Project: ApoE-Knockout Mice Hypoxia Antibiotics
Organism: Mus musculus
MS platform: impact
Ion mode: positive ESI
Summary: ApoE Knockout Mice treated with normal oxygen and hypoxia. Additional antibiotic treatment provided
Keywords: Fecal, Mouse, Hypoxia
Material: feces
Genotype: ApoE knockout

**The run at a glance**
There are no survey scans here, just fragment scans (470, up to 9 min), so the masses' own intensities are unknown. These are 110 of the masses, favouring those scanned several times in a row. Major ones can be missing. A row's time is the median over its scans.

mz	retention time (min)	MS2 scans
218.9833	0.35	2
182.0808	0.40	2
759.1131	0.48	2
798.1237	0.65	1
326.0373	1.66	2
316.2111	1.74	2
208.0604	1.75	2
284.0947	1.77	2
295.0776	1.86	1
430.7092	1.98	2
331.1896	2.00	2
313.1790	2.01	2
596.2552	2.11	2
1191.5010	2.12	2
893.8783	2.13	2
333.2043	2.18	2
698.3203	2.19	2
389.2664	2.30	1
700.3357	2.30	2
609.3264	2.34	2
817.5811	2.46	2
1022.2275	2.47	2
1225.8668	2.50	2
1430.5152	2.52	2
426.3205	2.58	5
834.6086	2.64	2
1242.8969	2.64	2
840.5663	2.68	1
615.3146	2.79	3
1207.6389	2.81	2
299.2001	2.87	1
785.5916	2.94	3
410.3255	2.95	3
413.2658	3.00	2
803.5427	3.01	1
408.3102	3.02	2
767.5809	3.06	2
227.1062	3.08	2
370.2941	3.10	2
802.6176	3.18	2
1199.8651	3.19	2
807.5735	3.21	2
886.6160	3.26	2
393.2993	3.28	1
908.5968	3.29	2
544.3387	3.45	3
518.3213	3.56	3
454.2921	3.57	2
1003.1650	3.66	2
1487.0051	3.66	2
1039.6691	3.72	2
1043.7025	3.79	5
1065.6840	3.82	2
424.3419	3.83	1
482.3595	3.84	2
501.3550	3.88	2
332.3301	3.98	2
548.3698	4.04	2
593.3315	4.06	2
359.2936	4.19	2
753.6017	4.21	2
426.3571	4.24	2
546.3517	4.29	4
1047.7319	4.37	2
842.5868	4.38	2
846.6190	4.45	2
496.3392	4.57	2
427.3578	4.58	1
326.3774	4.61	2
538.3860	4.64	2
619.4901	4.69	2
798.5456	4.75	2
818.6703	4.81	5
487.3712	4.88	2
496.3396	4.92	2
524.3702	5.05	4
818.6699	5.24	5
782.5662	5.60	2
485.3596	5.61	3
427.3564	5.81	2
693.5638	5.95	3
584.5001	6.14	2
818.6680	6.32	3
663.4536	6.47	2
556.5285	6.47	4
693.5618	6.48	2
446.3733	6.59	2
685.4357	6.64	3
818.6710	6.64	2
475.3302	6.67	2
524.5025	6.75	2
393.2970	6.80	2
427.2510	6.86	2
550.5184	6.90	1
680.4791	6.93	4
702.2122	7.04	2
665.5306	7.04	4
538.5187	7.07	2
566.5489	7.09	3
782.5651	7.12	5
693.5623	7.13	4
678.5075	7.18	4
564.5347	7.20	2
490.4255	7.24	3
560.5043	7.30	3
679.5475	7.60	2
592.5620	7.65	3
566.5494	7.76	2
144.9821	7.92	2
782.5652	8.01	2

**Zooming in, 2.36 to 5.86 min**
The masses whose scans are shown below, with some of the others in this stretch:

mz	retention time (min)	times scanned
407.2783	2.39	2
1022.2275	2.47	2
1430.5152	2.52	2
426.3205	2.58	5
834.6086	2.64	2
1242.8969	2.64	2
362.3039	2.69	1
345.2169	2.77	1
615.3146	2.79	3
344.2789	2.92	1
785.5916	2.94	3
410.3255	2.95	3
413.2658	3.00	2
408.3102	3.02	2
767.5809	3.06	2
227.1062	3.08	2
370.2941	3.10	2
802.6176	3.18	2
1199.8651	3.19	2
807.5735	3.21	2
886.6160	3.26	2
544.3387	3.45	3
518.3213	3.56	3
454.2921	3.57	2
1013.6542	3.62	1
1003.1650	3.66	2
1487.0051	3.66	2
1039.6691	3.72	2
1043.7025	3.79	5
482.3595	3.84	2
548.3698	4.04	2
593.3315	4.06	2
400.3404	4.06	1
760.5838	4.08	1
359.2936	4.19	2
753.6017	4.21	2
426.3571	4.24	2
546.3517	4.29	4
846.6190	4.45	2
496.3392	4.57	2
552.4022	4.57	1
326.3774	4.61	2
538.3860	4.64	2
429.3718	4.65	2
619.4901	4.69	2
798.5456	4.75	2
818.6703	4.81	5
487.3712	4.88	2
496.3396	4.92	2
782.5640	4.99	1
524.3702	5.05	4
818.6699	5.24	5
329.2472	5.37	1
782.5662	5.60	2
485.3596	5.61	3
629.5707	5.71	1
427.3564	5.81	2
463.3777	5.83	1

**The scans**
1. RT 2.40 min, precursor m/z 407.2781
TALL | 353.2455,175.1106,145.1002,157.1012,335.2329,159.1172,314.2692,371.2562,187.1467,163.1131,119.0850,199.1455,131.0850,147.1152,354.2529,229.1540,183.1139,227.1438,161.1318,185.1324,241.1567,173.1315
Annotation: Ion formula C24H39O5+; adduct and structure open. (p = 1.00). Likely class: Steroids and steroid derivatives.
Peak formulas, by exact mass: 371.2562 C24H35O3+; 354.2529 C24H34O2+•; 353.2455 C24H33O2+; 187.1467 C14H19+; 185.1324 C14H17+; 175.1106 C12H15O+; 173.1315 C13H17+; 161.1318 C12H17+; 159.1172 C12H15+; 157.1012 C12H13+; 145.1002 C11H13+; 131.0850 C10H11+; 119.0850 C9H11+

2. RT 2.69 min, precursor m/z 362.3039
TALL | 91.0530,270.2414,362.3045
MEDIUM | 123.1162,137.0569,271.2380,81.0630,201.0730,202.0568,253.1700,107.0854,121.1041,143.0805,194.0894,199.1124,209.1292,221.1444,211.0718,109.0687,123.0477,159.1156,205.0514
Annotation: Ion formula C23H40NO2+; adduct and structure open. (p = 0.94).
Peak formulas, by exact mass: 362.3045 C23H40NO2+ (precursor); 270.2414 C16H32NO2+; 159.1156 C12H15+; 123.1162 C9H15+; 107.0854 C8H11+; 91.0530 C7H7+

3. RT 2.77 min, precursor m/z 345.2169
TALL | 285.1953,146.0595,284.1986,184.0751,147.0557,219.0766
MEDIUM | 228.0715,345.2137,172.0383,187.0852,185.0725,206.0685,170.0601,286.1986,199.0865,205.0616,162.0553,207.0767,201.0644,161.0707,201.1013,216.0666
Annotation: Formula only (level 4): C20H28N2O3, [M+H]+.
Peak formulas, by exact mass: 345.2137 C20H29N2O3+ (precursor); 285.1953 C18H25N2O+; 284.1986 C19H26NO+; 219.0766 C11H11N2O3+; 206.0685 C10H10N2O3+•; 201.1013 C12H13N2O+; 201.0644 C11H9N2O2+; 199.0865 C12H11N2O+; 187.0852 C11H11N2O+; 184.0751 C12H10NO+; 172.0383 C10H6NO2+; 170.0601 C11H8NO+; 162.0553 C9H8NO2+; 161.0707 C9H9N2O+; 146.0595 C9H8NO+

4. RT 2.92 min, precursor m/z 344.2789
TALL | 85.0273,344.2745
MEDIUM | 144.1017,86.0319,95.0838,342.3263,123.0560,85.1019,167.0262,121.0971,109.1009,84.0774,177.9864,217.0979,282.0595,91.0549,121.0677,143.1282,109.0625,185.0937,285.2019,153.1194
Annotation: Ion formula C19H38NO4+; adduct and structure open. (p = 1.00). Likely class: Fatty Acyls.
Peak formulas, by exact mass: 344.2745 C19H38NO4+ (precursor); 144.1017 C7H14NO2+; 109.1009 C8H13+; 85.0273 C4H5O2+

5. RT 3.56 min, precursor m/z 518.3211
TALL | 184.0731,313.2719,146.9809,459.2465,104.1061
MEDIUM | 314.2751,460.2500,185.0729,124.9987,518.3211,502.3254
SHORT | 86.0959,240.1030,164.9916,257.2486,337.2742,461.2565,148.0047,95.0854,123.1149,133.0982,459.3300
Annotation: Ion formula C24H50NNaO7P+; adduct and structure open. (p = 1.00). Likely class: Glycerophospholipids.
Peak formulas, by exact mass: 518.3211 C24H50NNaO7P+ (precursor); 459.2465 C21H41NaO7P+; 313.2719 C19H37O3+; 146.9809 C2H5NaO4P+; 104.1061 C5H14NO+; 86.0959 C5H12N+

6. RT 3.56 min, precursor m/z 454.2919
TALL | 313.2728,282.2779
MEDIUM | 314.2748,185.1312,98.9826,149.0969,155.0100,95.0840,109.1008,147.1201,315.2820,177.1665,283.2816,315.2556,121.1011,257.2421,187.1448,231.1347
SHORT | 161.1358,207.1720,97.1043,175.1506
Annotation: Level 3: LPE 16:0 | C21H44NO7P | [M+H]+. Branching and the place of the chain on the backbone are not determined.
Peak formulas, by exact mass: 313.2728 C19H37O3+; 282.2779 C18H36NO+; 185.1312 C14H17+; 155.0100 C3H8O5P+; 121.1011 C9H13+; 109.1008 C8H13+

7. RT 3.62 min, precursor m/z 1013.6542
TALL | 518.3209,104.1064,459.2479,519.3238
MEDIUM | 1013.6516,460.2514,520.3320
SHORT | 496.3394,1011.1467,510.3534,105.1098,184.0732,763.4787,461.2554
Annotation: Ion formula C48H100N2NaO14P2+; adduct and structure open. (p = 0.99). Likely class: Glycerophospholipids.
Peak formulas, by exact mass: 104.1064 C5H14NO+

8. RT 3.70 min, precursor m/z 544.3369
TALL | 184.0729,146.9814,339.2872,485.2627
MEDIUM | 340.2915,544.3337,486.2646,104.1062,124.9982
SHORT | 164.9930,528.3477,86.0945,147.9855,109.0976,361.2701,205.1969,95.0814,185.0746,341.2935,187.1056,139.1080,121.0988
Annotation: Ion formula C26H52NNaO7P+; adduct and structure open. (p = 0.95). Likely class: Glycerophospholipids.
Peak formulas, by exact mass: 544.3337 C26H52NNaO7P+ (precursor); 485.2627 C23H43NaO7P+; 146.9814 C2H5NaO4P+; 104.1062 C5H14NO+

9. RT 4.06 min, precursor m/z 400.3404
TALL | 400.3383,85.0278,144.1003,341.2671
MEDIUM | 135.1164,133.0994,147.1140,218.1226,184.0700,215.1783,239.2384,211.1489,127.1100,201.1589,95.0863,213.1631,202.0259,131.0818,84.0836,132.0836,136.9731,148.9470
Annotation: Fragments are those of a acylcarnitine. Mass fits CAR 16:0, C23H45NO4, as [M+H]+.
Peak formulas, by exact mass: 400.3383 C23H46NO4+ (precursor); 341.2671 C20H37O4+; 215.1783 C16H23+; 213.1631 C16H21+; 135.1164 C10H15+; 85.0278 C4H5O2+

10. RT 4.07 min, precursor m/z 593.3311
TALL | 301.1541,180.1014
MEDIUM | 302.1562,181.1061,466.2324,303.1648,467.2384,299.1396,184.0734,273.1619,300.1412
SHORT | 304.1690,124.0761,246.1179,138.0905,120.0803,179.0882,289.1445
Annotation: Likely formula C33H44N4O6 ([M+H]+, ion C33H45N4O6+). (p = 0.94). Likely class: Tetrapyrroles and derivatives.
Possible structures for C33H44N4O6 [M+H]+ (probability): Urobilinogen, CCC1=C(C)C(Cc2[nH]c(Cc3[nH]c(CC4NC(=O)C(C)=C4CC)c(C)c3CCC(=O)O)c(CCC(=O)O)c2C)NC1=O, p=45%; not listed, p=55%
Peak formulas, by exact mass: 466.2324 C26H32N3O5+; 304.1690 C21H22NO+; 303.1648 C12H23N4O5+; 301.1541 C17H21N2O3+; 273.1619 C21H21+; 180.1014 C10H14NO2+

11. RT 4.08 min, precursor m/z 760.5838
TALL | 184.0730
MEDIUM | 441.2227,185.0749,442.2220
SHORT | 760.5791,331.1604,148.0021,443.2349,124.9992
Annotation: [M+H]+ of PC 34:1, C42H82NO8P (rule-based lipid annotation). Sum composition; the individual chains are not resolved.
Peak formulas, by exact mass: 760.5791 C42H83NO8P+ (precursor); 184.0730 C5H15NO4P+

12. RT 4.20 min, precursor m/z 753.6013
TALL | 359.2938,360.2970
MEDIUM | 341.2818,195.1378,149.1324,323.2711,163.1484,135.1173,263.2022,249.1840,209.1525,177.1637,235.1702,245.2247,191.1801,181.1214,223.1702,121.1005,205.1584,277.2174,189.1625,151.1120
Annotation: Ion formula C48H81O6+; adduct and structure open. (p = 1.00).
Peak formulas, by exact mass: 359.2938 C24H39O2+; 341.2818 C24H37O+; 323.2711 C24H35+; 249.1840 C16H25O2+; 245.2247 C18H29+; 209.1525 C13H21O2+; 205.1584 C14H21O+; 195.1378 C12H19O2+; 189.1625 C14H21+; 181.1214 C11H17O2+; 177.1637 C13H21+; 163.1484 C12H19+; 151.1120 C10H15O+; 149.1324 C11H17+; 121.1005 C9H13+

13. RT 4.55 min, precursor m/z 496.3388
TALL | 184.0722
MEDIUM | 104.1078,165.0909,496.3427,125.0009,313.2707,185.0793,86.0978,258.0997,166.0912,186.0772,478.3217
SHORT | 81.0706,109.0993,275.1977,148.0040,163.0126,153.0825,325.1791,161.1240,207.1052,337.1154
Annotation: [M+H]+ of LPC 16:0, C24H50NO7P (rule-based lipid annotation). The spectrum gives chain length, not branching or attachment site.
Peak formulas, by exact mass: 496.3427 C24H51NO7P+ (precursor); 185.0793 C9H13O4+; 184.0722 C5H15NO4P+; 165.0909 C10H13O2+

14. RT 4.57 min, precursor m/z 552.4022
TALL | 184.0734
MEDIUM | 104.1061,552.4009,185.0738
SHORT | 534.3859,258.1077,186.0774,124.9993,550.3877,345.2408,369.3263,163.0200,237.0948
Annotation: Level 3: LPC 20:0 | C28H58NO7P | [M+H]+.
Peak formulas, by exact mass: 552.4009 C28H59NO7P+ (precursor); 184.0734 C5H15NO4P+; 104.1061 C5H14NO+

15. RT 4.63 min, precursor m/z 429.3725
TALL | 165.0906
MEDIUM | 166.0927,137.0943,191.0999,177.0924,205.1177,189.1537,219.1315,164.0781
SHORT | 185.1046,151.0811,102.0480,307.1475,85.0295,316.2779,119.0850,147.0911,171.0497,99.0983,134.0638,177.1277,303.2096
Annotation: Ion formula C29H49O2+; adduct and structure open. (p = 0.98).
Peak formulas, by exact mass: 165.0906 C10H13O2+; 119.0850 C9H11+

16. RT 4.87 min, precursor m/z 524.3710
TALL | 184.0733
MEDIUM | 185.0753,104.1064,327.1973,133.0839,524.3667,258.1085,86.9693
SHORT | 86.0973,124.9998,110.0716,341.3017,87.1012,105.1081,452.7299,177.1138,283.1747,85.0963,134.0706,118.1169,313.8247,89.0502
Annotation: [M+H]+ of LPC 18:0, C26H54NO7P (rule-based lipid annotation).
Peak formulas, by exact mass: 524.3667 C26H55NO7P+ (precursor); 258.1085 C8H21NO6P+; 184.0733 C5H15NO4P+; 124.9998 C2H6O4P+; 104.1064 C5H14NO+

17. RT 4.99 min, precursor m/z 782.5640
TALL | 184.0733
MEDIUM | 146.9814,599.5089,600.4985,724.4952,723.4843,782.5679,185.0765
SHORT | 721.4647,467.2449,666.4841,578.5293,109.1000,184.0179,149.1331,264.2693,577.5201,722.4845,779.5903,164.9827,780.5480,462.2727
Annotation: Ion formula C42H82NNaO8P+; adduct and structure open. (p = 0.97). Likely class: Glycerophospholipids.
Peak formulas, by exact mass: 782.5679 C42H82NNaO8P+ (precursor); 146.9814 C2H5NaO4P+

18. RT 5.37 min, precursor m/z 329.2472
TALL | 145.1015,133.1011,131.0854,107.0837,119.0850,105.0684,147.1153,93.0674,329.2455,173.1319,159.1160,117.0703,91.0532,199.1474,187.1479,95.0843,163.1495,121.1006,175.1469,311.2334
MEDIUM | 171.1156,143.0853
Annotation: Ion formula C22H33O2+; adduct and structure open. (p = 1.00).
Peak formulas, by exact mass: 329.2455 C22H33O2+ (precursor); 199.1474 C15H19+; 187.1479 C14H19+; 175.1469 C13H19+; 173.1319 C13H17+; 171.1156 C13H15+; 159.1160 C12H15+; 147.1153 C11H15+; 145.1015 C11H13+; 143.0853 C11H11+; 133.1011 C10H13+; 131.0854 C10H11+; 121.1006 C9H13+; 119.0850 C9H11+; 117.0703 C9H9+; 95.0843 C7H11+; 91.0532 C7H7+

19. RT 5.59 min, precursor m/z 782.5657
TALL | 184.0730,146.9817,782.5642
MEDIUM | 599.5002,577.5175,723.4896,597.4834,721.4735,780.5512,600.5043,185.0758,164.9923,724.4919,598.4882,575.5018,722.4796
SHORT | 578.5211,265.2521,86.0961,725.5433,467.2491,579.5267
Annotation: Ion formula C42H82NNaO8P+; adduct and structure open. (p = 0.97). Likely class: Glycerophospholipids.
Peak formulas, by exact mass: 782.5642 C42H82NNaO8P+ (precursor); 723.4896 C39H73NaO8P+; 577.5175 C37H69O4+; 575.5018 C37H67O4+; 164.9923 C2H7NaO5P+; 146.9817 C2H5NaO4P+

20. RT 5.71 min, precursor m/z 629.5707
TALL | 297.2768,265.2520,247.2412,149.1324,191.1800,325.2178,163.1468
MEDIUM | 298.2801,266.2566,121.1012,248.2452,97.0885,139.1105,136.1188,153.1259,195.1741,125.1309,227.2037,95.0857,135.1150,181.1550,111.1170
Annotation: Ion formula C38H77O6+; adduct and structure open. (p = 0.99). Likely class: Fatty Acyls.
Peak formulas, by exact mass: 297.2768 C19H37O2+; 265.2520 C18H33O+; 247.2412 C18H31+; 195.1741 C13H23O+; 163.1468 C12H19+; 153.1259 C10H17O+; 149.1324 C11H17+; 139.1105 C9H15O+; 121.1012 C9H13+; 111.1170 C8H15+; 95.0857 C7H11+

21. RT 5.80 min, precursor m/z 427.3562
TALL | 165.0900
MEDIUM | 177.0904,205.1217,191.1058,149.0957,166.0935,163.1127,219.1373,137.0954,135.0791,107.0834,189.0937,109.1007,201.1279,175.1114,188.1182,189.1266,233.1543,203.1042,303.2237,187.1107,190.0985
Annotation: Ion formula C29H47O2+; adduct and structure open. (p = 0.94). Likely class: Prenol lipids.
Possible structures for C29H46O2 [M+H]+ (probability): CC(C)=CCCC(C)=CCCC(C)CCCC1(C)CCc2c(C)c(O)c(C)c(C)c2O1, p=48%; not listed, p=52%
Peak formulas, by exact mass: 219.1373 C14H19O2+; 205.1217 C13H17O2+; 191.1058 C12H15O2+; 189.1266 C13H17O+; 187.1107 C13H15O+; 177.0904 C11H13O2+; 175.1114 C12H15O+; 165.0900 C10H13O2+; 149.0957 C10H13O+; 137.0954 C9H13O+; 135.0791 C9H11O+; 109.1007 C8H13+

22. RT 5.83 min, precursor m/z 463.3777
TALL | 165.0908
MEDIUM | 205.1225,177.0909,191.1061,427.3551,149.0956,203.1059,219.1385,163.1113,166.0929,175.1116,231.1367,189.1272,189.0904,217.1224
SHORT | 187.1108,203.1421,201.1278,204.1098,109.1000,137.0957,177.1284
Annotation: Likely formula C29H50O4 ([M+H]+, ion C29H51O4+). (p = 0.97). Likely class: Prenol lipids.
Possible structures for C29H50O4 [M+H]+ (probability): Cc1c(C)c2c(c(C)c1O)CCC(C)(CCCC(C)CCCC(C)(O)CCCC(C)(C)O)O2, p=22%; Cc1c(C)c2c(c(C)c1O)CCC(C)(CCCC(C)CC(O)CC(C)CCCC(C)(C)O)O2, p=5%; CC1=C(C)C(=O)C(CCC(C)(O)CCCC(C)CCCC(C)CCCC(C)CO)=C(C)C1=O, p=4%; not listed, p=69%
Peak formulas, by exact mass: 427.3551 C29H47O2+; 231.1367 C15H19O2+; 217.1224 C14H17O2+; 205.1225 C13H17O2+; 203.1421 C14H19O+; 203.1059 C13H15O2+; 191.1061 C12H15O2+; 189.1272 C13H17O+; 189.0904 C12H13O2+; 187.1108 C13H15O+; 177.0909 C11H13O2+; 175.1116 C12H15O+; 165.0908 C10H13O2+; 163.1113 C11H15O+; 149.0956 C10H13O+; 109.1000 C8H13+

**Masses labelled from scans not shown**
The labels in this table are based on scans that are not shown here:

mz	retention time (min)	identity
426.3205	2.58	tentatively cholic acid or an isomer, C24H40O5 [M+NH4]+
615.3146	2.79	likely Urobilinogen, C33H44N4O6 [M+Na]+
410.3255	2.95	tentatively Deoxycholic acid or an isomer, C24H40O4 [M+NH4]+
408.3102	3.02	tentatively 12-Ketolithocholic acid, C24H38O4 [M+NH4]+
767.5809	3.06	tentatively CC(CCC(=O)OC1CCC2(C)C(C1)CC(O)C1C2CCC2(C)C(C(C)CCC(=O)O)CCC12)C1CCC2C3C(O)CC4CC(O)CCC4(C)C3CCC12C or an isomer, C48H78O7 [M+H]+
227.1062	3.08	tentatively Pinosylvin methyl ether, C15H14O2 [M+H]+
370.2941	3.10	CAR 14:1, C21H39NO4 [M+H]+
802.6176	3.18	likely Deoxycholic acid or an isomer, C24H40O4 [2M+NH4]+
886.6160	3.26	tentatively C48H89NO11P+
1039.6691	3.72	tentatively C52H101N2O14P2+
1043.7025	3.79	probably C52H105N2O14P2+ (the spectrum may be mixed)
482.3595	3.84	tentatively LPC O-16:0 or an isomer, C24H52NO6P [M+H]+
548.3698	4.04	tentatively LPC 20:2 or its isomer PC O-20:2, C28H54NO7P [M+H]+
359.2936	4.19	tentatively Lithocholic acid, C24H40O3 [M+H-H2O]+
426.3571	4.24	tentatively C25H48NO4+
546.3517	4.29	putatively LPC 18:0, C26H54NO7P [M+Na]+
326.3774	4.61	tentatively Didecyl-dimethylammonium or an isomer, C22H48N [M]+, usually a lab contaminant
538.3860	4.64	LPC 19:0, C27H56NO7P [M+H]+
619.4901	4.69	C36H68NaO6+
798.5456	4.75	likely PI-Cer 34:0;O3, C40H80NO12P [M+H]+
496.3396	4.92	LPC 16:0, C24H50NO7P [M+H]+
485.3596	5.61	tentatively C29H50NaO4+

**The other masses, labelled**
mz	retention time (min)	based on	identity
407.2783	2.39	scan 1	C24H39O5+
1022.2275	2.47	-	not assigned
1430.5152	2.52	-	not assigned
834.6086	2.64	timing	probably [2M+NH4]+ of the molecule that gives 426.3205 (tentatively cholic acid or an isomer)
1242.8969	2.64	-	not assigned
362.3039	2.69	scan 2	C23H40NO2+
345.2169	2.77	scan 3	probably C20H28N2O3 [M+H]+
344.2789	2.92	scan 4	C19H38NO4+
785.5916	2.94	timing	probably [2M+H]+ of the molecule that gives 410.3255 (tentatively Deoxycholic acid or an isomer)
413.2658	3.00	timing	probably [M+Na]+ of the molecule that gives 408.3102 (tentatively 12-Ketolithocholic acid)
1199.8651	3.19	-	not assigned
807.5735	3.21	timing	probably [2M+Na]+ of the molecule that gives 802.6176 (likely Deoxycholic acid or an isomer)
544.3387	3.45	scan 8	C26H52NNaO7P+
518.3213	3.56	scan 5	C24H50NNaO7P+
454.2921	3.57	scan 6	LPE 16:0, C21H44NO7P [M+H]+
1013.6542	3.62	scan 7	C48H100N2NaO14P2+
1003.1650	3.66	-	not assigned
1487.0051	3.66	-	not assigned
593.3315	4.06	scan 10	probably C33H44N4O6 [M+H]+
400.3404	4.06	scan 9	CAR 16:0, C23H45NO4 [M+H]+
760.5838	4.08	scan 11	PC 34:1, C42H82NO8P [M+H]+
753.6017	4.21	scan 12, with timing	probably [2M+H]+ of the molecule that gives 359.2936 (tentatively Lithocholic acid)
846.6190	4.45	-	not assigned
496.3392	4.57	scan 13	LPC 16:0, C24H50NO7P [M+H]+
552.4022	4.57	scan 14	LPC 20:0, C28H58NO7P [M+H]+
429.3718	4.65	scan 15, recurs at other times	C29H49O2+ (perhaps background, or a peak's tail)
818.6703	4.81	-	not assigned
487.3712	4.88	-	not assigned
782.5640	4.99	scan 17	C42H82NNaO8P+
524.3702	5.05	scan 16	LPC 18:0, C26H54NO7P [M+H]+
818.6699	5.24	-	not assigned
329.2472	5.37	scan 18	C22H33O2+
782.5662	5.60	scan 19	C42H82NNaO8P+
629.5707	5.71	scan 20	C38H77O6+
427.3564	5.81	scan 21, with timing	probably [M+H-2H2O]+ of the molecule that gives 463.3777 (C29H50O4)
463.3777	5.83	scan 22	probably C29H50O4 [M+H]+

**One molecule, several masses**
- At 2.58 min, 2 masses probably come from one molecule, tentatively cholic acid or an isomer (C24H40O5): 426.3205 [M+NH4]+ and 834.6086 [2M+NH4]+.
- At 2.95 min, 2 masses probably come from one molecule, tentatively Deoxycholic acid or an isomer (C24H40O4): 410.3255 [M+NH4]+ and 785.5916 [2M+H]+.
- At 3.02 min, 2 masses probably come from one molecule, tentatively 12-Ketolithocholic acid (C24H38O4): 408.3102 [M+NH4]+ and 413.2658 [M+Na]+.
- At 3.18 min, 2 masses probably come from one molecule, likely Deoxycholic acid or an isomer (C24H40O4): 802.6176 [2M+NH4]+ and 807.5735 [2M+Na]+.
- At 4.19 min, 2 masses probably come from one molecule, tentatively Lithocholic acid (C24H40O3): 359.2936 [M+H-H2O]+ and 753.6017 [2M+H]+.
- At 5.83 min, 2 masses probably come from one molecule, C29H50O4: 463.3777 [M+H]+ and 427.3564 [M+H-2H2O]+.